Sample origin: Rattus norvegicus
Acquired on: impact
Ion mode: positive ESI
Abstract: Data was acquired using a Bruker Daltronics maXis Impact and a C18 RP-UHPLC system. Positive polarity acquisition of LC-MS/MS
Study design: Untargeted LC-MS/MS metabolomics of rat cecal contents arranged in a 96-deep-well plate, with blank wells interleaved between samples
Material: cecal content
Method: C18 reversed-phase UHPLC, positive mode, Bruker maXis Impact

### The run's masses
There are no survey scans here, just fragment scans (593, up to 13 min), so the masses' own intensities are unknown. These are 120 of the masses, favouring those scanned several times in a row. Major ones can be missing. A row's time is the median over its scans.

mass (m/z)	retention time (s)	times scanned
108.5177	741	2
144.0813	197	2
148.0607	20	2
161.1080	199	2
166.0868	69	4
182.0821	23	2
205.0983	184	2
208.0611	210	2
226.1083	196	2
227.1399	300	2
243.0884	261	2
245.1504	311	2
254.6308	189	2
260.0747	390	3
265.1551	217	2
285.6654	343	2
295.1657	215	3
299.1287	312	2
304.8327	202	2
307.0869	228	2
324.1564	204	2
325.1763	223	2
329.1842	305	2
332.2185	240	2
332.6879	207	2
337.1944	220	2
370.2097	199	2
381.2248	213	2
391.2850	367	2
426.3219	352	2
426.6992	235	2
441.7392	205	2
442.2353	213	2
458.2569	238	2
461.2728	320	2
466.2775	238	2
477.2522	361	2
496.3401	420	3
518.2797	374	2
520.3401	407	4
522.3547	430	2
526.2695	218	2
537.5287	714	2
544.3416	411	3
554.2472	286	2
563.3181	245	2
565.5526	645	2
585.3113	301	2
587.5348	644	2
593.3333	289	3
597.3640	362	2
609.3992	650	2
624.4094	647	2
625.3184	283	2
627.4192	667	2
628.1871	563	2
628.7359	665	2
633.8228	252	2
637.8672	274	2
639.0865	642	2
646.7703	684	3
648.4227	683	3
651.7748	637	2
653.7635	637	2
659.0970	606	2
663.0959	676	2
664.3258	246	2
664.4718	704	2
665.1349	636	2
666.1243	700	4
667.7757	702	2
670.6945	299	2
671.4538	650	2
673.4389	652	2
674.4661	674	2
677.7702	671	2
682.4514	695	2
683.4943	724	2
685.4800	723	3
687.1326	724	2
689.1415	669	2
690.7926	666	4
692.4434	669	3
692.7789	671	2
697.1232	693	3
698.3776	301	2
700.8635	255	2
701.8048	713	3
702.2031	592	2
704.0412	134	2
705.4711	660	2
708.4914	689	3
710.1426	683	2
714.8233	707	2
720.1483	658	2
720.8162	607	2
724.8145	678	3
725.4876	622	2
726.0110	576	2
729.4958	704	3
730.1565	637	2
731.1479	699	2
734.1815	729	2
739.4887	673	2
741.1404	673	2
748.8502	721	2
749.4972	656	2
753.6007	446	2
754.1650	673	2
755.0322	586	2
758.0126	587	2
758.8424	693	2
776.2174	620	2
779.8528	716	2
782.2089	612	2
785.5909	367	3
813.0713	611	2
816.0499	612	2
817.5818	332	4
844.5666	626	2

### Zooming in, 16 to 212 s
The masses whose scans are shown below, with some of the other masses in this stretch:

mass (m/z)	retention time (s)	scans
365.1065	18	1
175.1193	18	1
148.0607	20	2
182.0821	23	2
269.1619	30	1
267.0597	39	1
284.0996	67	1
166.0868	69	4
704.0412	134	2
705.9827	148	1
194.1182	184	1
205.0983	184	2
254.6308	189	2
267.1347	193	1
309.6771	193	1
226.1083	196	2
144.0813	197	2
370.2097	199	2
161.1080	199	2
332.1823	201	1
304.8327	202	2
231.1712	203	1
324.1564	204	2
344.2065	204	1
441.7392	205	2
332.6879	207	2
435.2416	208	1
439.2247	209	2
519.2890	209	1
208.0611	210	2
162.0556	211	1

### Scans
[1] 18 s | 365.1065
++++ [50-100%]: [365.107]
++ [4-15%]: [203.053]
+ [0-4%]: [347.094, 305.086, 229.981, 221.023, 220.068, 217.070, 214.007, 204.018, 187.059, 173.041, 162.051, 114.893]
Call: Best ion formula, uncertain: C12H22NaO11+. (p = 0.66).
Chance of each structure for C12H22O11 [M+Na]+:
  0.08 Palatinose, O=C(CO)C(O)C(O)C(O)COC1OC(CO)C(O)C(O)C1O
  0.03 O=CC(O)C(O)C(O)C(O)C(O)C1(CO)OC(CO)C(O)C1O
  0.89 not listed
Fragment ions:
  173.041 C5H10NaO5+
  187.059 C6H12NaO5+
  203.053 C6H12NaO6+
  347.094 C12H20NaO10+ (H2O lost)
  365.107 C12H22NaO11+ precursor

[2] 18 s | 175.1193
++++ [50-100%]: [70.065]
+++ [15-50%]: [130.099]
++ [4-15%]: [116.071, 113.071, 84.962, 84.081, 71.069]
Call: Likely Arginine, NC(N)=NCCCC(N)C(=O)O (C6H14N4O2, [M+H]+). (p = 0.83). Class: Carboxylic acids and derivatives.
Chance of each structure for C6H14N4O2 [M+H]+:
  0.83 Arginine, NC(N)=NCCCC(N)C(=O)O
  0.17 not listed
Fragment ions:
  70.065 C4H8N+
  84.081 C5H10N+ (CH5N3O2 lost)
  113.071 C5H9N2O+ (CH6N2O lost)
  116.071 C5H10NO2+ from *CCCC(N)C(=O)O
  130.099 C5H12N3O+ (CH3NO lost)

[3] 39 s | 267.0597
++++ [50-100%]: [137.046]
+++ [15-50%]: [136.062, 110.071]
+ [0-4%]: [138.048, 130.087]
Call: Ranked ion formulas (unconfirmed): C11H11N2O6+, score 0.27.

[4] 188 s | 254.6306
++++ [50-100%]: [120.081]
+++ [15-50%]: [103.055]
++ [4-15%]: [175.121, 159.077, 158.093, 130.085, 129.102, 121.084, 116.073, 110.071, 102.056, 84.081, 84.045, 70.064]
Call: No confident match or formula.

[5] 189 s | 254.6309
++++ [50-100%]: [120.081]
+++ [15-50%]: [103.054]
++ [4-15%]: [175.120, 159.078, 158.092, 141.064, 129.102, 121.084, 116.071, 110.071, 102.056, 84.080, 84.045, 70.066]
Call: No confident match or formula.

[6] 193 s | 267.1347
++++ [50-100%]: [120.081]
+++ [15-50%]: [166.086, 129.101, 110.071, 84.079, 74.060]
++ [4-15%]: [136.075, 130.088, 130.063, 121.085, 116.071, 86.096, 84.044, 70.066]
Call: [M+H]+ of C13H18N2O4; a weak lead is H-Thr-Phe-OH, CC(O)C(N)C(=O)NC(Cc1ccccc1)C(=O)O or something close to it. (p = 0.59). Class: Carboxylic acids and derivatives.
Chance of each structure for C13H18N2O4 [M+H]+:
  0.21 H-Thr-Phe-OH, CC(O)C(N)C(=O)NC(Cc1ccccc1)C(=O)O
  0.79 not listed
Fragment ions:
  70.066 C4H8N+
  74.060 C3H8NO+
  84.044 C4H6NO+
  86.096 C5H12N+
  116.071 C5H10NO2+
  120.081 C8H10N+
  130.088 C6H12NO2+
  136.075 C8H10NO+
  166.086 C9H12NO2+

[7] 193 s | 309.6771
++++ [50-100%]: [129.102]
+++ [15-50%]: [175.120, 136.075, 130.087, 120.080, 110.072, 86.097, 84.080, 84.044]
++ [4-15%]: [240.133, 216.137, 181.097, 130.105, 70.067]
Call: Fragments with one fitting formula: 86.097 C5H12N+, 84.080 C5H10N+. Often a marker: 86.097 (leucine or isoleucine immonium), 84.080 (lysine or pipecolate immonium); isomers are possible.

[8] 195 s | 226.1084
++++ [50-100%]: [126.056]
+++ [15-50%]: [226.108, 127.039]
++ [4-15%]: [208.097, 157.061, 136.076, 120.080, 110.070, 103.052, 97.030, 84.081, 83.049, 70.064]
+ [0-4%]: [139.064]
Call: Best ion formula, uncertain: C11H16NO4+. (p = 0.65).
Fragment ions:
  70.064 C4H8N+
  83.049 C5H7O+
  84.081 C5H10N+
  97.030 C5H5O2+
  120.080 C8H10N+
  126.056 C6H8NO2+
  127.039 C6H7O3+ (C5H9NO lost)
  136.076 C8H10NO+ (C3H6O3 lost)
  208.097 C11H14NO3+ (H2O lost)
  226.108 C11H16NO4+ precursor

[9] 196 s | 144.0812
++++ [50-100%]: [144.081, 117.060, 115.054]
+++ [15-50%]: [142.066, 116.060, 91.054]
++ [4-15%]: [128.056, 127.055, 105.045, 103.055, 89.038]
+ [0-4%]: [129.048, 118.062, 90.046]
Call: Composition C10H10N+; not identified further.

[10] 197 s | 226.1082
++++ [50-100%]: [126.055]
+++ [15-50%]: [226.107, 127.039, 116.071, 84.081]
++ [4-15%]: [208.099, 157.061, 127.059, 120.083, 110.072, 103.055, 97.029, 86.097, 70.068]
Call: Best ion formula, uncertain: C11H16NO4+. (p = 0.65).
Fragment ions:
  84.081 C5H10N+
  86.097 C5H12N+
  97.029 C5H5O2+
  103.055 C8H7+
  116.071 C5H10NO2+
  126.055 C6H8NO2+
  127.039 C6H7O3+ (C5H9NO lost)
  208.099 C11H14NO3+ (H2O lost)
  226.107 C11H16NO4+ precursor

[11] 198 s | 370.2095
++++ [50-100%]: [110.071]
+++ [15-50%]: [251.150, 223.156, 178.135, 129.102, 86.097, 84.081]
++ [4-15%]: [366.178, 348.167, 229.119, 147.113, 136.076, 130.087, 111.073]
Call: [M+H]+ of C16H27N5O5; a weak lead is CC(C)CC(NC(=O)C(NC(=O)C(N)Cc1cnc[nH]1)C(C)O)C(=O)O or something close to it. (p = 0.50).
Fragment ions:
  84.081 C5H10N+
  86.097 C5H12N+
  110.071 C5H8N3+
  129.102 C6H13N2O+
  130.087 C6H12NO2+
  136.076 C8H10NO+
  147.113 C6H15N2O2+
  178.135 C10H16N3+
  229.119 C10H17N2O4+
  251.150 C12H19N4O2+

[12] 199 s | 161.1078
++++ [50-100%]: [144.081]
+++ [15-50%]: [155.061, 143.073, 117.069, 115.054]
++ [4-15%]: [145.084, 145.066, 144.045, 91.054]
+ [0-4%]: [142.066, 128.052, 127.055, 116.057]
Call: Likely Tryptamine, NCCc1c[nH]c2ccccc12 (C10H12N2, [M+H]+). (p = 0.83). Class: Indoles and derivatives.
Chance of each structure for C10H12N2 [M+H]+:
  0.83 Tryptamine, NCCc1c[nH]c2ccccc12
  0.17 not listed
Fragment ions:
  91.054 C7H7+ (C3H6N2 lost)
  115.054 C9H7+ (CH6N2 lost)
  117.069 C9H9+ (CH4N2 lost)
  144.081 C10H10N+ (NH3 lost)

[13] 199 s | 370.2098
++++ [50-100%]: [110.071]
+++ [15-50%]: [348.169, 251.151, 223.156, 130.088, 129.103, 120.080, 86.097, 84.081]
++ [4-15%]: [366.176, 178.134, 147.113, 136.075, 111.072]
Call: C16H28N5O5+; most likely C16H27N5O5 as [M+H]+. No structure assigned. (p = 0.87).
Fragment ions:
  84.081 C5H10N+
  86.097 C5H12N+
  110.071 C5H8N3+
  120.080 C8H10N+
  129.103 C6H13N2O+
  130.088 C6H12NO2+
  136.075 C8H10NO+
  147.113 C6H15N2O2+
  178.134 C10H16N3+
  251.151 C12H19N4O2+

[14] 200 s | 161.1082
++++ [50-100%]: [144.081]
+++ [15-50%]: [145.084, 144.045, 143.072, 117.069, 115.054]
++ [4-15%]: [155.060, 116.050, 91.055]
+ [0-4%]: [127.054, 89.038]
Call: Likely Tryptamine, NCCc1c[nH]c2ccccc12 (C10H12N2, [M+H]+). (p = 0.82). Class: Indoles and derivatives.
Chance of each structure for C10H12N2 [M+H]+:
  0.82 Tryptamine, NCCc1c[nH]c2ccccc12
  0.18 not listed
Fragment ions:
  91.055 C7H7+ (C3H6N2 lost)
  115.054 C9H7+ (CH6N2 lost)
  116.050 C8H6N+ (C2H7N lost)
  117.069 C9H9+ (CH4N2 lost)
  144.081 C10H10N+ (NH3 lost)

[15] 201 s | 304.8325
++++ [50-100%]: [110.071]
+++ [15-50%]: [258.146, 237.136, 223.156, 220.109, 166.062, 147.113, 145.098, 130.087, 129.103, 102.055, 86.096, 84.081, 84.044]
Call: Fragments with one fitting formula: 102.055 C4H8NO2+, 86.096 C5H12N+, 84.081 C5H10N+. Often a marker: 86.096 (leucine or isoleucine immonium), 84.081 (lysine or pipecolate immonium); isomers are possible.

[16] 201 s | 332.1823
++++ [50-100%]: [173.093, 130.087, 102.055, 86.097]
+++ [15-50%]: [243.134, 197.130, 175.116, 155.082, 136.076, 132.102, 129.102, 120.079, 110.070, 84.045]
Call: C14H26N3O6+; most likely C14H25N3O6 as [M+H]+. No structure assigned. (p = 0.84).
Fragment ions:
  84.045 C4H6NO+
  86.097 C5H12N+
  102.055 C4H8NO2+
  110.070 C5H8N3+
  129.102 C6H13N2O+
  130.087 C6H12NO2+
  132.102 C6H14NO2+
  136.076 C8H10NO+
  155.082 C7H11N2O2+
  173.093 C7H13N2O3+
  197.130 C10H17N2O2+
  243.134 C11H19N2O4+ (C3H7NO2 lost)

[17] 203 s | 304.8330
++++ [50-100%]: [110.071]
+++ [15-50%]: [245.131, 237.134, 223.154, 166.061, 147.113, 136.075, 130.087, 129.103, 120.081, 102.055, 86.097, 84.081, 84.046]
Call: Fragments with one fitting formula: 102.055 C4H8NO2+, 86.097 C5H12N+, 84.081 C5H10N+, 84.046 C4H6NO+. Often a marker: 86.097 (leucine or isoleucine immonium), 84.081 (lysine or pipecolate immonium), 84.046 (glutamate or glutamine fragment); isomers are possible.

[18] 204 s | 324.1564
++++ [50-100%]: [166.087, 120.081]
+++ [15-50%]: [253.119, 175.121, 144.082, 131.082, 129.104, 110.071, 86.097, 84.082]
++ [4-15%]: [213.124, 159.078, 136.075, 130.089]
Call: [M+H]+ of C15H21N3O5; probably Ala-Ser-Phe, CC(N)C(=O)NC(CO)C(=O)NC(Cc1ccccc1)C(=O)O or a near isomer. (p = 0.73). Class: Polypeptides.
Fragment ions:
  84.082 C5H10N+
  86.097 C5H12N+
  110.071 C5H8N3+
  120.081 C8H10N+
  131.082 C5H11N2O2+
  136.075 C8H10NO+
  144.082 C10H10N+
  166.087 C9H12NO2+
  213.124 C10H17N2O3+
  253.119 C12H17N2O4+ (C3H5NO lost)

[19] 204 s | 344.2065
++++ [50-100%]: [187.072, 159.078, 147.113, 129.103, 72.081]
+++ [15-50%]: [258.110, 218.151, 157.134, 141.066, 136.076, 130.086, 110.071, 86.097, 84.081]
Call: Fragments with one fitting formula: 86.097 C5H12N+, 84.081 C5H10N+, 72.081 C4H10N+. Often a marker: 86.097 (leucine or isoleucine immonium), 84.081 (lysine or pipecolate immonium); isomers are possible.

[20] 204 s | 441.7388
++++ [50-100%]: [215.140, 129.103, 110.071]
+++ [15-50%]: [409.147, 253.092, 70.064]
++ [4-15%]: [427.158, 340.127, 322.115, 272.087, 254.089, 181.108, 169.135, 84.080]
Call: Fragments with one fitting formula: 84.080 C5H10N+, 70.064 C4H8N+. Often a marker: 70.064 (proline immonium); isomers are possible.

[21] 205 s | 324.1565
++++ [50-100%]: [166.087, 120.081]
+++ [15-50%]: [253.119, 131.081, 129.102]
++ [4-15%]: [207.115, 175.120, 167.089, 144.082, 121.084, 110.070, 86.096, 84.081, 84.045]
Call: [M+H]+ of C15H21N3O5; probably Ala-Ser-Phe, CC(N)C(=O)NC(CO)C(=O)NC(Cc1ccccc1)C(=O)O or a near isomer. (p = 0.74).
Fragment ions:
  84.045 C4H6NO+
  84.081 C5H10N+
  86.096 C5H12N+
  110.070 C5H8N3+
  120.081 C8H10N+
  129.102 C6H13N2O+
  131.081 C5H11N2O2+
  144.082 C10H10N+
  166.087 C9H12NO2+
  207.115 C11H15N2O2+
  253.119 C12H17N2O4+ (C3H5NO lost)

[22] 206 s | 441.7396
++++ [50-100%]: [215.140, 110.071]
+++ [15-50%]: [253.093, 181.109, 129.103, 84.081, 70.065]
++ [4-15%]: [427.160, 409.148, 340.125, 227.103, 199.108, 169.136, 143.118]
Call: Fragments with one fitting formula: 84.081 C5H10N+, 70.065 C4H8N+. Often a marker: 84.081 (lysine or pipecolate immonium), 70.065 (proline immonium); isomers are possible.

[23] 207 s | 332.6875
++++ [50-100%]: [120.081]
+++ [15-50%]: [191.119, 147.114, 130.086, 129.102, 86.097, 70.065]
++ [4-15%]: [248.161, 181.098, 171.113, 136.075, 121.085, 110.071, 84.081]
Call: Fragments with one fitting formula: 86.097 C5H12N+, 84.081 C5H10N+, 70.065 C4H8N+. Often a marker: 86.097 (leucine or isoleucine immonium), 70.065 (proline immonium); isomers are possible.

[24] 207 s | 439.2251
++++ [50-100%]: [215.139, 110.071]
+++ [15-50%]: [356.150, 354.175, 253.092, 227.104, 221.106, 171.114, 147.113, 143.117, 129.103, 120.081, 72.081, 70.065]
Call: Fragments with one fitting formula: 72.081 C4H10N+, 70.065 C4H8N+. Often a marker: 70.065 (proline immonium); isomers are possible. Ranked ion formulas (unconfirmed): C25H31N2O5+, score 0.17.

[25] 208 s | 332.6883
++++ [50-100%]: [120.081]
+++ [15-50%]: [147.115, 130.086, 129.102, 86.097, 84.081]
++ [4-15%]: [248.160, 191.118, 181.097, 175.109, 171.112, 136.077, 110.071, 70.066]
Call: Fragments with one fitting formula: 120.081 C8H10N+, 86.097 C5H12N+, 84.081 C5H10N+, 70.066 C4H8N+. Often a marker: 120.081 (phenylalanine immonium), 86.097 (leucine or isoleucine immonium), 84.081 (lysine or pipecolate immonium); isomers are possible.

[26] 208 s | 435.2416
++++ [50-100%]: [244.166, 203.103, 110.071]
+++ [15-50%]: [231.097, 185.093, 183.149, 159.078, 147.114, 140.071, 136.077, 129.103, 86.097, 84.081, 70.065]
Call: Fragments with one fitting formula: 86.097 C5H12N+, 84.081 C5H10N+, 70.065 C4H8N+. Often a marker: 86.097 (leucine or isoleucine immonium), 84.081 (lysine or pipecolate immonium), 70.065 (proline immonium); isomers are possible.

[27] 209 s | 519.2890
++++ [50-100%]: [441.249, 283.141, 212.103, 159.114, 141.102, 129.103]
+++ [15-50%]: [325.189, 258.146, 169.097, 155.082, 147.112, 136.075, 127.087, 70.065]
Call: Fragments with one fitting formula: 147.112 C6H15N2O2+, 70.065 C4H8N+. Often a marker: 70.065 (proline immonium); isomers are possible.

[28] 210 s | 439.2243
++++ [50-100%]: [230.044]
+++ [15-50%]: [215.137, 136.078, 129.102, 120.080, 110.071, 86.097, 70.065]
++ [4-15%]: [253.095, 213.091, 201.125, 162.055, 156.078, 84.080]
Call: Fragments with one fitting formula: 86.097 C5H12N+, 84.080 C5H10N+, 70.065 C4H8N+. Often a marker: 86.097 (leucine or isoleucine immonium), 70.065 (proline immonium); isomers are possible.

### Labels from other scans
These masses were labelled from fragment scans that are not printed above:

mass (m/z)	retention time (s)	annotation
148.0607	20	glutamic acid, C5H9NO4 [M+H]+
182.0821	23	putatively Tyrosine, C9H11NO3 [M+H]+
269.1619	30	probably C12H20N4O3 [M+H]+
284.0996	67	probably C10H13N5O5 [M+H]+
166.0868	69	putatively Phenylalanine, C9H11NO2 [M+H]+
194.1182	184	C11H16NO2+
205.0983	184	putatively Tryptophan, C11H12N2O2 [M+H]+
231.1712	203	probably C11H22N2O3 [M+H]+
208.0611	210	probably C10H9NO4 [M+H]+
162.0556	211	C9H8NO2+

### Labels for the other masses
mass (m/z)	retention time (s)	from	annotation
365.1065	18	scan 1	tentatively C12H22NaO11+
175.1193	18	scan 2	likely Arginine, C6H14N4O2 [M+H]+
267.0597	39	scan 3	unknown
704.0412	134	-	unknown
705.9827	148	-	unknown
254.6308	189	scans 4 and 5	unknown
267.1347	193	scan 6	tentatively H-Thr-Phe-OH or an isomer, C13H18N2O4 [M+H]+
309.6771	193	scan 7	unknown
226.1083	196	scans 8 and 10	tentatively C11H16NO4+
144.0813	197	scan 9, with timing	probably [M+H-NH3]+ of the molecule that gives 161.1080 (likely Tryptamine)
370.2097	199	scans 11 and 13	tentatively CC(C)CC(NC(=O)C(NC(=O)C(N)Cc1cnc[nH]1)C(C)O)C(=O)O or an isomer, C16H27N5O5 [M+H]+
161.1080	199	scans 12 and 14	likely Tryptamine, C10H12N2 [M+H]+
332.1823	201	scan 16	probably C14H25N3O6 [M+H]+
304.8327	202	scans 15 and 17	unknown
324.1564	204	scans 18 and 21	likely Ala-Ser-Phe or an isomer, C15H21N3O5 [M+H]+
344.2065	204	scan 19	unknown
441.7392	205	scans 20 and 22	unknown
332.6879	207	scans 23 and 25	unknown
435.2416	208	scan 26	unknown
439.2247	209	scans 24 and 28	unknown
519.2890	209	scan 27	unknown

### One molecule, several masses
- At 199 s, 2 masses probably come from one molecule, likely Tryptamine (C10H12N2): 161.1080 [M+H]+ and 144.0813 [M+H-NH3]+.